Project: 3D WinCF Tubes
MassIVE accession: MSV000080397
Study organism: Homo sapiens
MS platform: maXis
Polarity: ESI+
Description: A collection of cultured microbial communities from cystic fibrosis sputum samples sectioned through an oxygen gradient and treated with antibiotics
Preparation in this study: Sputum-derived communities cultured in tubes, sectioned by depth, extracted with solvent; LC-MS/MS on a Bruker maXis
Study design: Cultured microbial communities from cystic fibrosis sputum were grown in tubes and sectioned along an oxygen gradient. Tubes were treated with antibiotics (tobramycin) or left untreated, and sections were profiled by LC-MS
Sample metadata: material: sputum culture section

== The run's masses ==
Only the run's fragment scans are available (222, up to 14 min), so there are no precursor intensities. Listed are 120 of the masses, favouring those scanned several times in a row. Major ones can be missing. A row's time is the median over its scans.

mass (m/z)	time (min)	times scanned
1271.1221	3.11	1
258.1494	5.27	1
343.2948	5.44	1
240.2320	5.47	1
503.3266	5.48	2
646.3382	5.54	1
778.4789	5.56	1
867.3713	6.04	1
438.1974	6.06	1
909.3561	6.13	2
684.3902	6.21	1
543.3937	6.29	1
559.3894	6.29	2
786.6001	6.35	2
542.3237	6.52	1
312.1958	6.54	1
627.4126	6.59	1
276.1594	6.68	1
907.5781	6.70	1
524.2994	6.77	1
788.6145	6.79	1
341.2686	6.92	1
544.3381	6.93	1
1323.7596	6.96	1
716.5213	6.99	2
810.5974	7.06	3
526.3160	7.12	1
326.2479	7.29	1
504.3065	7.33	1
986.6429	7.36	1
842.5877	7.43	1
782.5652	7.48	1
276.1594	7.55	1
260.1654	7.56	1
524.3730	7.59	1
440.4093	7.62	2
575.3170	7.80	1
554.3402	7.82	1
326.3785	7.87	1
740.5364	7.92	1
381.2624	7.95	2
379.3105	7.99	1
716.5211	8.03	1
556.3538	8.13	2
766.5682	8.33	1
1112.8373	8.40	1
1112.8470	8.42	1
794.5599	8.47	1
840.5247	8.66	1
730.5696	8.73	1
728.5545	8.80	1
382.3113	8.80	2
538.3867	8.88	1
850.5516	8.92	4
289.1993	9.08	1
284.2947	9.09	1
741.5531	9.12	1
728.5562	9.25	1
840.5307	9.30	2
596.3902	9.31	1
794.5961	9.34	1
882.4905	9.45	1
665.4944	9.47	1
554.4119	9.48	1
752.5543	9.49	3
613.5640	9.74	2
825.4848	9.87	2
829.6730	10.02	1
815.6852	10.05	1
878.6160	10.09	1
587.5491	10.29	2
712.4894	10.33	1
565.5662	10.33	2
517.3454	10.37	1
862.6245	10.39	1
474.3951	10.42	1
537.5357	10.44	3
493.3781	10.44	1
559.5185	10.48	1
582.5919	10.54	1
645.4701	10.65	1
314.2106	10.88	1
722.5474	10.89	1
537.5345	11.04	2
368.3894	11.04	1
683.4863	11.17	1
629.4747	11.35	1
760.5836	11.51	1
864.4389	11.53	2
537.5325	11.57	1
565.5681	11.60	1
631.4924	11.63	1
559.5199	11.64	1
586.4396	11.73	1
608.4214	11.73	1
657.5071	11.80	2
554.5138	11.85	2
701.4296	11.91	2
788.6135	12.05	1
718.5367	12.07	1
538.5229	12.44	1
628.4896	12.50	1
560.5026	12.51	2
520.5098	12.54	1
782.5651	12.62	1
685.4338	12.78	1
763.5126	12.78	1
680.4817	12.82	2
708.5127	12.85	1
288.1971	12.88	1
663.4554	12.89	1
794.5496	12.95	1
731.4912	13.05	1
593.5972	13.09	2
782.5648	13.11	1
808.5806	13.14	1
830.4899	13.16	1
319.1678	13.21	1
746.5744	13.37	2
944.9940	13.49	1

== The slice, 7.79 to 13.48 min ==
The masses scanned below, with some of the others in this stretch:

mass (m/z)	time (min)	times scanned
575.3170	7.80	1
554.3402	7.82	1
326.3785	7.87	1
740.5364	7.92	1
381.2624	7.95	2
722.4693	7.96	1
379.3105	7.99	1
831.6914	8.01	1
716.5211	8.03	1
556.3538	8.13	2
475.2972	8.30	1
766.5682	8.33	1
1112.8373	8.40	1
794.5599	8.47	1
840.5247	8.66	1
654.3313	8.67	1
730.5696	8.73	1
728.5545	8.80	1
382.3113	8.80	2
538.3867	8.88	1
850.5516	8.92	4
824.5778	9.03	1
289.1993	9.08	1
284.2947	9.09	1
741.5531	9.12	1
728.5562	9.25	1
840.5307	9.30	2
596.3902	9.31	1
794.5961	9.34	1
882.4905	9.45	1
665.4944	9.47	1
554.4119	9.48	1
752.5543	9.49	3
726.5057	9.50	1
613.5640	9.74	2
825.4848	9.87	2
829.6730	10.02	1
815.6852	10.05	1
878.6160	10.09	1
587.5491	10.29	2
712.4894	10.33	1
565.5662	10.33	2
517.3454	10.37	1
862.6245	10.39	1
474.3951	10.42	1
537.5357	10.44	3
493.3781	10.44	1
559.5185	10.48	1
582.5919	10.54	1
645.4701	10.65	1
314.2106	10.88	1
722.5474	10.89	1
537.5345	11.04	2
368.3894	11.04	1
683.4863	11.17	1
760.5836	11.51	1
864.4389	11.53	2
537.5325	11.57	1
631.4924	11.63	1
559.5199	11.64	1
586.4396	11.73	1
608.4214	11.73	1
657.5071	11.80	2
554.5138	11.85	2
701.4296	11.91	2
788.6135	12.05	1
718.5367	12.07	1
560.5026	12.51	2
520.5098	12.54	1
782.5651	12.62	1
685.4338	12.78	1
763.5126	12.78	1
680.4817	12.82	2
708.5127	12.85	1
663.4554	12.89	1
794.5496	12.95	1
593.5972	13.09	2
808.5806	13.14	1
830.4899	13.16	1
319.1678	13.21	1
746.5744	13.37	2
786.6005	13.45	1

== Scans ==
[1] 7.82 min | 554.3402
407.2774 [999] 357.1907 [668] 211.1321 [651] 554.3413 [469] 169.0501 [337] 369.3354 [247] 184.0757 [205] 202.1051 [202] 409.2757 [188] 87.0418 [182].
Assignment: Tentative composition C26H53NO9P+. A better scan would help confirm this.
Peak formulas, by exact mass:
m/z 554.3413 C26H53NO9P+ (precursor)
m/z 407.2774 C24H39O5+
m/z 369.3354 C23H45O3+ (loss of C3H8NO6P)
m/z 211.1321 C12H19O3+
m/z 202.1051 C9H16NO4+
m/z 169.0501 C8H9O4+

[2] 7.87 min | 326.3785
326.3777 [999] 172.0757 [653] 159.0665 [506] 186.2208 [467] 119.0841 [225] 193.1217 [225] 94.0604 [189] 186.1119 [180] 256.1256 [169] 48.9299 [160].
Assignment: Tentative composition C22H48N+. Much of the strong signal is not assigned to this ion.

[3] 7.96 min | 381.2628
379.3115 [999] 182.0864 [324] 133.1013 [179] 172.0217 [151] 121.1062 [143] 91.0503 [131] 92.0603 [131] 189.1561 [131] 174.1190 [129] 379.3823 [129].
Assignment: Tentative composition C22H37O5+. Much of the strong signal is not assigned to this ion.

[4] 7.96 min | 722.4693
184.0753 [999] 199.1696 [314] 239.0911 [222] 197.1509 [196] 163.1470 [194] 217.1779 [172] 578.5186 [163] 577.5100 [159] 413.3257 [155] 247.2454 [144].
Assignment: Unknown.

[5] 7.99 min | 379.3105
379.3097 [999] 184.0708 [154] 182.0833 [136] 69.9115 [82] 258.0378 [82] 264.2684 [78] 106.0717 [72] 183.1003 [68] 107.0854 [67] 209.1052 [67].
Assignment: Fragments with one fitting formula: 107.0854 C8H11+.

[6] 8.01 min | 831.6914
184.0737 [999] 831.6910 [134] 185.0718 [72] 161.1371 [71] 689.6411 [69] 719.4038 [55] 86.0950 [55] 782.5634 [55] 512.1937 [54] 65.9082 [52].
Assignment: Tentative composition C47H96N2O7P+.
Peak formulas, by exact mass:
m/z 831.6910 C47H96N2O7P+ (precursor)
m/z 86.0950 C5H12N+

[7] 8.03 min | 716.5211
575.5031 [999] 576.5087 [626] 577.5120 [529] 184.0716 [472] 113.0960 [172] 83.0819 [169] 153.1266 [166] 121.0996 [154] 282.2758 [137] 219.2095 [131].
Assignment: Composition C39H75NO8P+; not identified further. Likely class: Glycerophospholipids.
Peak formulas, by exact mass:
m/z 576.5087 C33H71NO4P+ (loss of C6H4O4)
m/z 575.5031 C37H67O4+ (loss of C2H8NO4P)
m/z 282.2758 C18H36NO+
m/z 219.2095 C16H27+
m/z 153.1266 C10H17O+
m/z 121.0996 C9H13+
m/z 113.0960 C7H13O+

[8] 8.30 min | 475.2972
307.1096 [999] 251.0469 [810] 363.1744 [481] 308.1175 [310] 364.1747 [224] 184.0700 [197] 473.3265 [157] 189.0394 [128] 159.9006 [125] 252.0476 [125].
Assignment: Tentative composition C28H44O4P+. Likely class: Organic phosphoric acids and derivatives.
Peak formulas, by exact mass:
m/z 307.1096 C16H20O4P+ (loss of C12H24)
Chance of each structure for C28H43O4P [M+H]+:
CC(C)(C)CC(C)(C)c1ccc(OP(=O)(O)Oc2ccc(C(C)(C)CC(C)(C)C)cc2)cc1: 0.20
bis(2,4-ditert-butylphenyl) hydrogen phosphate, CC(C)(C)c1ccc(OP(=O)(O)Oc2ccc(C(C)(C)C)cc2C(C)(C)C)c(C(C)(C)C)c1: 0.07
other: 0.73

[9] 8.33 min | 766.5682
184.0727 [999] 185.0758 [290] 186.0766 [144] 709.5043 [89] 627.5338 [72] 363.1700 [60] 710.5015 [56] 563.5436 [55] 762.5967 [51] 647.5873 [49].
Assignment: Tentative composition C44H81NO7P+.
Peak formulas, by exact mass:
m/z 627.5338 C41H71O4+ (loss of C3H10NO3P)

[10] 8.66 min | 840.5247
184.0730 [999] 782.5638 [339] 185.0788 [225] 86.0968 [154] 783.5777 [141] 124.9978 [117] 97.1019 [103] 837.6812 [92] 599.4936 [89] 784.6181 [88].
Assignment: Fragments with one fitting formula: 97.1019 C7H13+, 86.0968 C5H12N+.

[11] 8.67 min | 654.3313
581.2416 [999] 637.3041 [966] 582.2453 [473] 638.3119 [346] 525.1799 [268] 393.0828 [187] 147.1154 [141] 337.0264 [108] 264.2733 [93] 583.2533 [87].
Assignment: Tentative composition C33H54NO8P2+. This spectrum alone may not be enough to confirm it.
Peak formulas, by exact mass:
m/z 637.3041 C33H51O8P2+ (loss of NH3)
m/z 583.2533 C29H45O8P2+ (loss of C4H9N)
m/z 581.2416 C29H43O8P2+ (loss of C4H11N)
m/z 525.1799 C25H35O8P2+ (loss of C8H19N)
m/z 393.0828 C15H23O8P2+
m/z 147.1154 C11H15+
Chance of each structure for C33H50O8P2 [M+NH4]+:
CC(C)(C)c1ccc(OP2(=O)OCC3(CO2)COP(=O)(Oc2ccc(C(C)(C)C)cc2C(C)(C)C)OC3)c(C(C)(C)C)c1: 0.30
other: 0.70

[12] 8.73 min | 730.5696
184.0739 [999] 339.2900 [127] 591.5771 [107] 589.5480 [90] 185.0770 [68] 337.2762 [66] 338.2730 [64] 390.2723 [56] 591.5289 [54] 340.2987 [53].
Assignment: Tentative composition C41H81NO7P+. Likely class: Glycerophospholipids.
Peak formulas, by exact mass:
m/z 390.2723 C20H41NO4P+
m/z 340.2987 C24H38N+
m/z 339.2900 C21H39O3+

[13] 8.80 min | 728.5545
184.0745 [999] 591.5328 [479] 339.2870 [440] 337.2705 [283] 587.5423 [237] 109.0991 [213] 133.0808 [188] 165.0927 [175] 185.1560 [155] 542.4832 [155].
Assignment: Tentative composition C41H79NO7P+. A better scan would help confirm this.
Peak formulas, by exact mass:
m/z 591.5328 C38H71O4+ (loss of C3H8NO3P)
m/z 587.5423 C39H71O3+ (loss of C2H8NO4P)
m/z 339.2870 C21H39O3+
m/z 337.2705 C21H37O3+

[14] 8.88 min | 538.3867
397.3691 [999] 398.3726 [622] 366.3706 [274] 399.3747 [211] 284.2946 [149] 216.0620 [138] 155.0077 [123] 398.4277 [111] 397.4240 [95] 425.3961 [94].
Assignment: LPE 22:0, C27H56NO7P, [M+H]+; lysophosphatidylethanolamine by its class-specific fragments.
Peak formulas, by exact mass:
m/z 397.3691 C25H49O3+ (loss of C2H8NO4P)
m/z 366.3706 C24H48NO+ (loss of C3H9O6P)
m/z 284.2946 C18H38NO+
m/z 216.0620 C5H15NO6P+

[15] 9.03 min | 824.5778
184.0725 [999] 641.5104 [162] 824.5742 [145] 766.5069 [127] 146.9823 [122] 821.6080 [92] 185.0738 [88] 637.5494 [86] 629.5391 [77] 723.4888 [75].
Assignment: Probably PC 38:5;O, C46H82NO9P, as [M+H]+.
Peak formulas, by exact mass:
m/z 824.5742 C46H83NO9P+ (precursor)
m/z 723.4888 C41H72O8P+ (loss of C5H11NO)
m/z 146.9823 C4H4O4P+

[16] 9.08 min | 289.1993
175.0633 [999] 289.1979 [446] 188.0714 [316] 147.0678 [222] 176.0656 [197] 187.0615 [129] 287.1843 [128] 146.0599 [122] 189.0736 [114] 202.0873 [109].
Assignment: Unknown.

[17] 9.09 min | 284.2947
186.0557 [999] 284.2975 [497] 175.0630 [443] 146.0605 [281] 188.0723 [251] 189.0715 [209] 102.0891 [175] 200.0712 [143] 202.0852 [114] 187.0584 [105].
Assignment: Tentative composition C18H38NO+. Much of the strong signal is not assigned to this ion.

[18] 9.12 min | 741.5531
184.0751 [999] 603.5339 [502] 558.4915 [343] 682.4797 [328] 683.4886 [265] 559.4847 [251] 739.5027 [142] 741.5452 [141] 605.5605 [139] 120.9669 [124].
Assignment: Tentative composition C41H78N2O7P+.
Peak formulas, by exact mass:
m/z 741.5452 C41H78N2O7P+ (precursor)
m/z 682.4797 C38H69NO7P+ (loss of C3H9N)
m/z 120.9669 C2H2O4P+

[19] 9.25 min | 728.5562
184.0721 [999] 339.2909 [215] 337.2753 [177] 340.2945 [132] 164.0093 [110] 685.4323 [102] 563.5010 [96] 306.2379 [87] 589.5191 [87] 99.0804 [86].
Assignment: Tentative composition C41H79NO7P+.
Peak formulas, by exact mass:
m/z 589.5191 C38H69O4+ (loss of C3H10NO3P)
m/z 563.5010 C36H67O4+ (loss of C5H12NO3P)
m/z 164.0093 C4H7NO4P+
m/z 99.0804 C6H11O+

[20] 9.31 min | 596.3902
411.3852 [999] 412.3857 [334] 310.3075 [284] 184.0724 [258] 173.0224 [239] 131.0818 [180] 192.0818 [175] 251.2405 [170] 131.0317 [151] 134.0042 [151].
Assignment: Tentative composition C29H59NO9P+.
Peak formulas, by exact mass:
m/z 411.3852 C26H51O3+ (loss of C3H8NO6P)
m/z 310.3075 C20H40NO+
m/z 192.0818 C14H10N+

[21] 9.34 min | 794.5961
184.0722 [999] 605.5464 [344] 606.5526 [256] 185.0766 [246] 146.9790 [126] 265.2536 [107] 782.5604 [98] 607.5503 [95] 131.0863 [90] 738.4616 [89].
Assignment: Tentative composition C42H85NO10P+. A better scan would help confirm this.
Peak formulas, by exact mass:
m/z 606.5526 C35H77NO4P+ (loss of C7H8O6)
m/z 605.5464 C39H73O4+
m/z 265.2536 C18H33O+
m/z 131.0863 C10H11+

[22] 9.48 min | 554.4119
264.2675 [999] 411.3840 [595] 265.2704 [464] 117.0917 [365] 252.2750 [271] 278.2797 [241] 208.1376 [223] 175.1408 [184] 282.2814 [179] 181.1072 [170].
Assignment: Fragments with one fitting formula: 117.0917 C6H13O2+.

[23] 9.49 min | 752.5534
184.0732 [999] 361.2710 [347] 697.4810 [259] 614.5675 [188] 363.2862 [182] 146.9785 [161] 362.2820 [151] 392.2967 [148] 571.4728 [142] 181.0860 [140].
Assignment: Tentative composition C43H79NO7P+. A better scan would help confirm this.
Peak formulas, by exact mass:
m/z 363.2862 C23H39O3+
m/z 361.2710 C23H37O3+
m/z 181.0860 C10H13O3+

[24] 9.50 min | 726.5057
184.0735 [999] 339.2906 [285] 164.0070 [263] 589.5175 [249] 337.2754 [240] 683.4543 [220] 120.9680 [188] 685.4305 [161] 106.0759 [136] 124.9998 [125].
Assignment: phosphatidylcholine; PC 32:4; C40H72NO8P; [M+H]+.
Peak formulas, by exact mass:
m/z 589.5175 C38H69O4+ (loss of C2H4NO4P)
m/z 124.9998 C2H6O4P+
m/z 120.9680 C2H2O4P+

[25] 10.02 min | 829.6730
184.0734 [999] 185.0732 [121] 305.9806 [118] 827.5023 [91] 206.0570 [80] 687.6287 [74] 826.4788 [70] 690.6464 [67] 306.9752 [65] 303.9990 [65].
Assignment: Tentative composition C47H94N2O7P+. A better scan would help confirm this.
Peak formulas, by exact mass:
m/z 690.6464 C41H89NO4P+ (loss of C6H5NO3)
m/z 206.0570 C7H13NO4P+

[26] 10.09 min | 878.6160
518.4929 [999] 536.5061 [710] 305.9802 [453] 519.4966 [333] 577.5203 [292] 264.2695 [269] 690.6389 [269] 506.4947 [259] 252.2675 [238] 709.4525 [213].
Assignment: Unknown.

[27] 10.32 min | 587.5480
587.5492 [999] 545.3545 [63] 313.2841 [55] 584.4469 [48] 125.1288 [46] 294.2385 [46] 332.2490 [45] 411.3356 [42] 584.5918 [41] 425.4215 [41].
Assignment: Composition C36H72N2NaO2+; not identified further. This ion alone may not settle the call.

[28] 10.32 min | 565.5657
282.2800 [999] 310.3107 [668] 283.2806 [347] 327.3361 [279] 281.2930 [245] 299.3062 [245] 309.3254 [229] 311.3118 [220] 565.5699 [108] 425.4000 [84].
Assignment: Tentative composition C36H73N2O2+.
Peak formulas, by exact mass:
m/z 565.5699 C36H73N2O2+ (precursor)
m/z 327.3361 C20H43N2O+
m/z 310.3107 C20H40NO+
m/z 309.3254 C20H41N2+
m/z 299.3062 C18H39N2O+
m/z 282.2800 C18H36NO+
m/z 281.2930 C18H37N2+
Chance of each structure for C36H72N2O2 [M+H]+:
N-[2-(hexadecanoylamino)ethyl]octadecanamide, CCCCCCCCCCCCCCCCCC(=O)NCCNC(=O)CCCCCCCCCCCCCCC: 0.20
N-[4-(hexadecanoylamino)butyl]hexadecanamide, CCCCCCCCCCCCCCCC(=O)NCCCCNC(=O)CCCCCCCCCCCCCCC: 0.10
other: 0.70

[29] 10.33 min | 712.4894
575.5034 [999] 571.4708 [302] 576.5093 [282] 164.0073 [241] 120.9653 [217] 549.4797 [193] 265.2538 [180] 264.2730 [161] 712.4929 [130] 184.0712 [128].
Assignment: Tentative composition C39H71NO8P+. A better scan would help confirm this.
Peak formulas, by exact mass:
m/z 712.4929 C39H71NO8P+ (precursor)
m/z 575.5034 C37H67O4+ (loss of C2H4NO4P)
m/z 571.4708 C37H63O4+ (loss of C2H8NO4P)
m/z 265.2538 C18H33O+

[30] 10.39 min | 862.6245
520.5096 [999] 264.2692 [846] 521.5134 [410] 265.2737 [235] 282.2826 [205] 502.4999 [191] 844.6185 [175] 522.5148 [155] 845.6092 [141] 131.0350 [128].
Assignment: Tentative: Hex2Cer 18:1;O2/16:0 (C46H87NO13, [M+H]+). Double-bond positions are not determined. Belongs to dihexosylceramide.
Peak formulas, by exact mass:
m/z 844.6185 C46H86NO12+ (loss of H2O)
m/z 520.5096 C34H66NO2+
m/z 502.4999 C34H64NO+
m/z 264.2692 C18H34N+

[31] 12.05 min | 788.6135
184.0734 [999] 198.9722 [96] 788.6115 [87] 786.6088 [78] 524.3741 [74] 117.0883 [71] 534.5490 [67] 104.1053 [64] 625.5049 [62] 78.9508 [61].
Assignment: Lipid: PC 36:1 (C44H86NO8P, [M+H]+). Sum composition; the individual chains are not resolved.
Peak formulas, by exact mass:
m/z 788.6115 C44H87NO8P+ (precursor)
m/z 104.1053 C5H14NO+

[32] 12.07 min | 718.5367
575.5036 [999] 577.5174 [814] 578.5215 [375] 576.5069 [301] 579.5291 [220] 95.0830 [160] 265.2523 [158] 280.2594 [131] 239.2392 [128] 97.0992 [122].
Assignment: Composition C39H77NO8P+; not identified further. Likely class: Glycerophospholipids.
Peak formulas, by exact mass:
m/z 577.5174 C37H69O4+ (loss of C2H8NO4P)
m/z 575.5036 C37H67O4+
m/z 265.2523 C18H33O+

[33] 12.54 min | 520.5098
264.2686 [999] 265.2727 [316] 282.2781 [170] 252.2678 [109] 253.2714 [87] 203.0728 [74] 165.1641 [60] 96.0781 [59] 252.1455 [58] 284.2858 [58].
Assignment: The fragments point to ceramide: Cer 18:1;O2/16:0, C34H67NO3, [M+H-H2O]+. Double-bond positions are not determined.
Peak formulas, by exact mass:
m/z 282.2781 C18H36NO+
m/z 264.2686 C18H34N+
m/z 252.2678 C17H34N+
m/z 165.1641 C12H21+

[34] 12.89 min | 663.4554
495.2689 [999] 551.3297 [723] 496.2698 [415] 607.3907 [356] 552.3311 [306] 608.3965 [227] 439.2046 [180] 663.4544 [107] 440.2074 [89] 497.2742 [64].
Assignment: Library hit: Tris(2,4-di-tert-butylphenyl)phosphate; C42H63O4P; [M+H]+; CC(C)(C)c1ccc(OP(=O)(Oc2ccc(C(C)(C)C)cc2C(C)(C)C)Oc2ccc(C(C)(C)C)cc2C(C)(C)C)c(C(C)(C)C)c1. Belongs to Organic phosphoric acids and derivatives.
Peak formulas, by exact mass:
m/z 663.4544 C42H64O4P+ (precursor)
m/z 607.3907 C38H56O4P+ (loss of C4H8)
m/z 551.3297 C34H48O4P+ (loss of C8H16)
m/z 439.2046 C26H32O4P+

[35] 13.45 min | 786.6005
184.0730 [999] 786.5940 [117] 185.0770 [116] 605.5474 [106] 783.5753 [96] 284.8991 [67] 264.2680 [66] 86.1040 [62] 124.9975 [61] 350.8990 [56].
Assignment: PC 36:2, C44H84NO8P, [M+H]+; phosphatidylcholine by its class-specific fragments.
Peak formulas, by exact mass:
m/z 786.5940 C44H85NO8P+ (precursor)
m/z 605.5474 C39H73O4+ (loss of C5H12NO4P)
m/z 264.2680 C18H34N+

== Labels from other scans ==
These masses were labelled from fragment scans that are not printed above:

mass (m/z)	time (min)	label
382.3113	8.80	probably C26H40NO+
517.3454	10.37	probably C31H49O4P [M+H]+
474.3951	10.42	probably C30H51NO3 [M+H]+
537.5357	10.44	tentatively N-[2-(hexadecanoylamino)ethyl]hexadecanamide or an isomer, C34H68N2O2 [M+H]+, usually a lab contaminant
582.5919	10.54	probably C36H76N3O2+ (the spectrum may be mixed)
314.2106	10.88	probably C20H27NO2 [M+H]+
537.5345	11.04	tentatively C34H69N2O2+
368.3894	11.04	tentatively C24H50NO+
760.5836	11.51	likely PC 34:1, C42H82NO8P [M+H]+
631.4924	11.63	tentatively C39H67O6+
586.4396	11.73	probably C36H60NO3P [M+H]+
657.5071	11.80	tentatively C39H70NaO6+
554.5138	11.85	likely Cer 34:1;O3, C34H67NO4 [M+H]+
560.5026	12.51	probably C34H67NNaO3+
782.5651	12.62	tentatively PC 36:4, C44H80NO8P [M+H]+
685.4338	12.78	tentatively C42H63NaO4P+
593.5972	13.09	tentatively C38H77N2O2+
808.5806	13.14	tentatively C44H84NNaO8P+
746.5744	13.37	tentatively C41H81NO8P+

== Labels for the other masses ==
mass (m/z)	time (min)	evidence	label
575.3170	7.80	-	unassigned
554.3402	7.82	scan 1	tentatively C26H53NO9P+
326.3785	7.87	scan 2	tentatively C22H48N+ (the spectrum may be mixed)
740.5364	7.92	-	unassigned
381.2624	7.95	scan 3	tentatively C22H37O5+ (the spectrum may be mixed)
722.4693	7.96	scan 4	unassigned
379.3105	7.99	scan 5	unassigned
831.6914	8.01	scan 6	tentatively C47H96N2O7P+
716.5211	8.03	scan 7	C39H75NO8P+
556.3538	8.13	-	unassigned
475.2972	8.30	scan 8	tentatively C28H44O4P+
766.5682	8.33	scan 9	tentatively C44H81NO7P+
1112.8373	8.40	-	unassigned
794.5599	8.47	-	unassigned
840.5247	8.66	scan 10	unassigned
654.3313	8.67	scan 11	tentatively C33H54NO8P2+
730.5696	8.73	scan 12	tentatively C41H81NO7P+
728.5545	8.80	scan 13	tentatively C41H79NO7P+
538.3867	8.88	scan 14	LPE 22:0, C27H56NO7P [M+H]+
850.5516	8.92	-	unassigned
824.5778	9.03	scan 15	likely PC 38:5;O, C46H82NO9P [M+H]+
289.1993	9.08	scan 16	unassigned
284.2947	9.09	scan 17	tentatively C18H38NO+ (the spectrum may be mixed)
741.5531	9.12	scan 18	tentatively C41H78N2O7P+
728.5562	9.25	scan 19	tentatively C41H79NO7P+
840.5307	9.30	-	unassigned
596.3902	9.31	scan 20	tentatively C29H59NO9P+
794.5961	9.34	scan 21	tentatively C42H85NO10P+
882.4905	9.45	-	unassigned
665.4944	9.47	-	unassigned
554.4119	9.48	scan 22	unassigned
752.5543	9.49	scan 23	tentatively C43H79NO7P+
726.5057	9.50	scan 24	PC 32:4, C40H72NO8P [M+H]+
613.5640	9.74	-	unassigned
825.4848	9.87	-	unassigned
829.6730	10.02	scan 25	tentatively C47H94N2O7P+
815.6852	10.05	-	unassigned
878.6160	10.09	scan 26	unassigned
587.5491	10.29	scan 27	probably C36H72N2NaO2+
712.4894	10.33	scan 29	tentatively C39H71NO8P+
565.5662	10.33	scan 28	tentatively C36H73N2O2+
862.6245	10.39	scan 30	tentatively Hex2Cer 18:1;O2/16:0 or an isomer, C46H87NO13 [M+H]+
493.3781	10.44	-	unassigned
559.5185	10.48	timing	probably [M+Na]+ of the molecule that gives 537.5357 (tentatively N-[2-(hexadecanoylamino)ethyl]hexadecanamide or an isomer), usually a lab contaminant
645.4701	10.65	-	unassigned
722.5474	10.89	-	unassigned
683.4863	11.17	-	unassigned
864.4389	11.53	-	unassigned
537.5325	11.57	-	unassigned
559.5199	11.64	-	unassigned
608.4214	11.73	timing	probably [M+Na]+ of the molecule that gives 586.4396 (C36H60NO3P)
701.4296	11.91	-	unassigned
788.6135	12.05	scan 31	PC 36:1, C44H86NO8P [M+H]+
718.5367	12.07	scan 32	C39H77NO8P+
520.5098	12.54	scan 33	Cer 18:1;O2/16:0, C34H67NO3 [M+H-H2O]+
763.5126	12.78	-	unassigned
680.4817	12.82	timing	probably [M+NH4]+ of the molecule that gives 663.4554 (putatively Tris(2,4-di-tert-butylphenyl)phosphate), usually a lab contaminant
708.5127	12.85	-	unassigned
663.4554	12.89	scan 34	putatively Tris(2,4-di-tert-butylphenyl)phosphate, C42H63O4P [M+H]+, usually a lab contaminant
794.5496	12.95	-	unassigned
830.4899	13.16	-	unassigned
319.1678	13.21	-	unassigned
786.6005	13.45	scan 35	PC 36:2, C44H84NO8P [M+H]+

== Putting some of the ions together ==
- At 10.44 min, 2 masses probably come from one molecule, tentatively N-[2-(hexadecanoylamino)ethyl]hexadecanamide or an isomer (C34H68N2O2), usually a lab contaminant: 537.5357 [M+H]+ and 559.5185 [M+Na]+.
- At 11.73 min, 2 masses probably come from one molecule, C36H60NO3P: 586.4396 [M+H]+ and 608.4214 [M+Na]+.
- At 12.89 min, 2 masses probably come from one molecule, putatively Tris(2,4-di-tert-butylphenyl)phosphate (C42H63O4P), usually a lab contaminant: 663.4554 [M+H]+ and 680.4817 [M+NH4]+.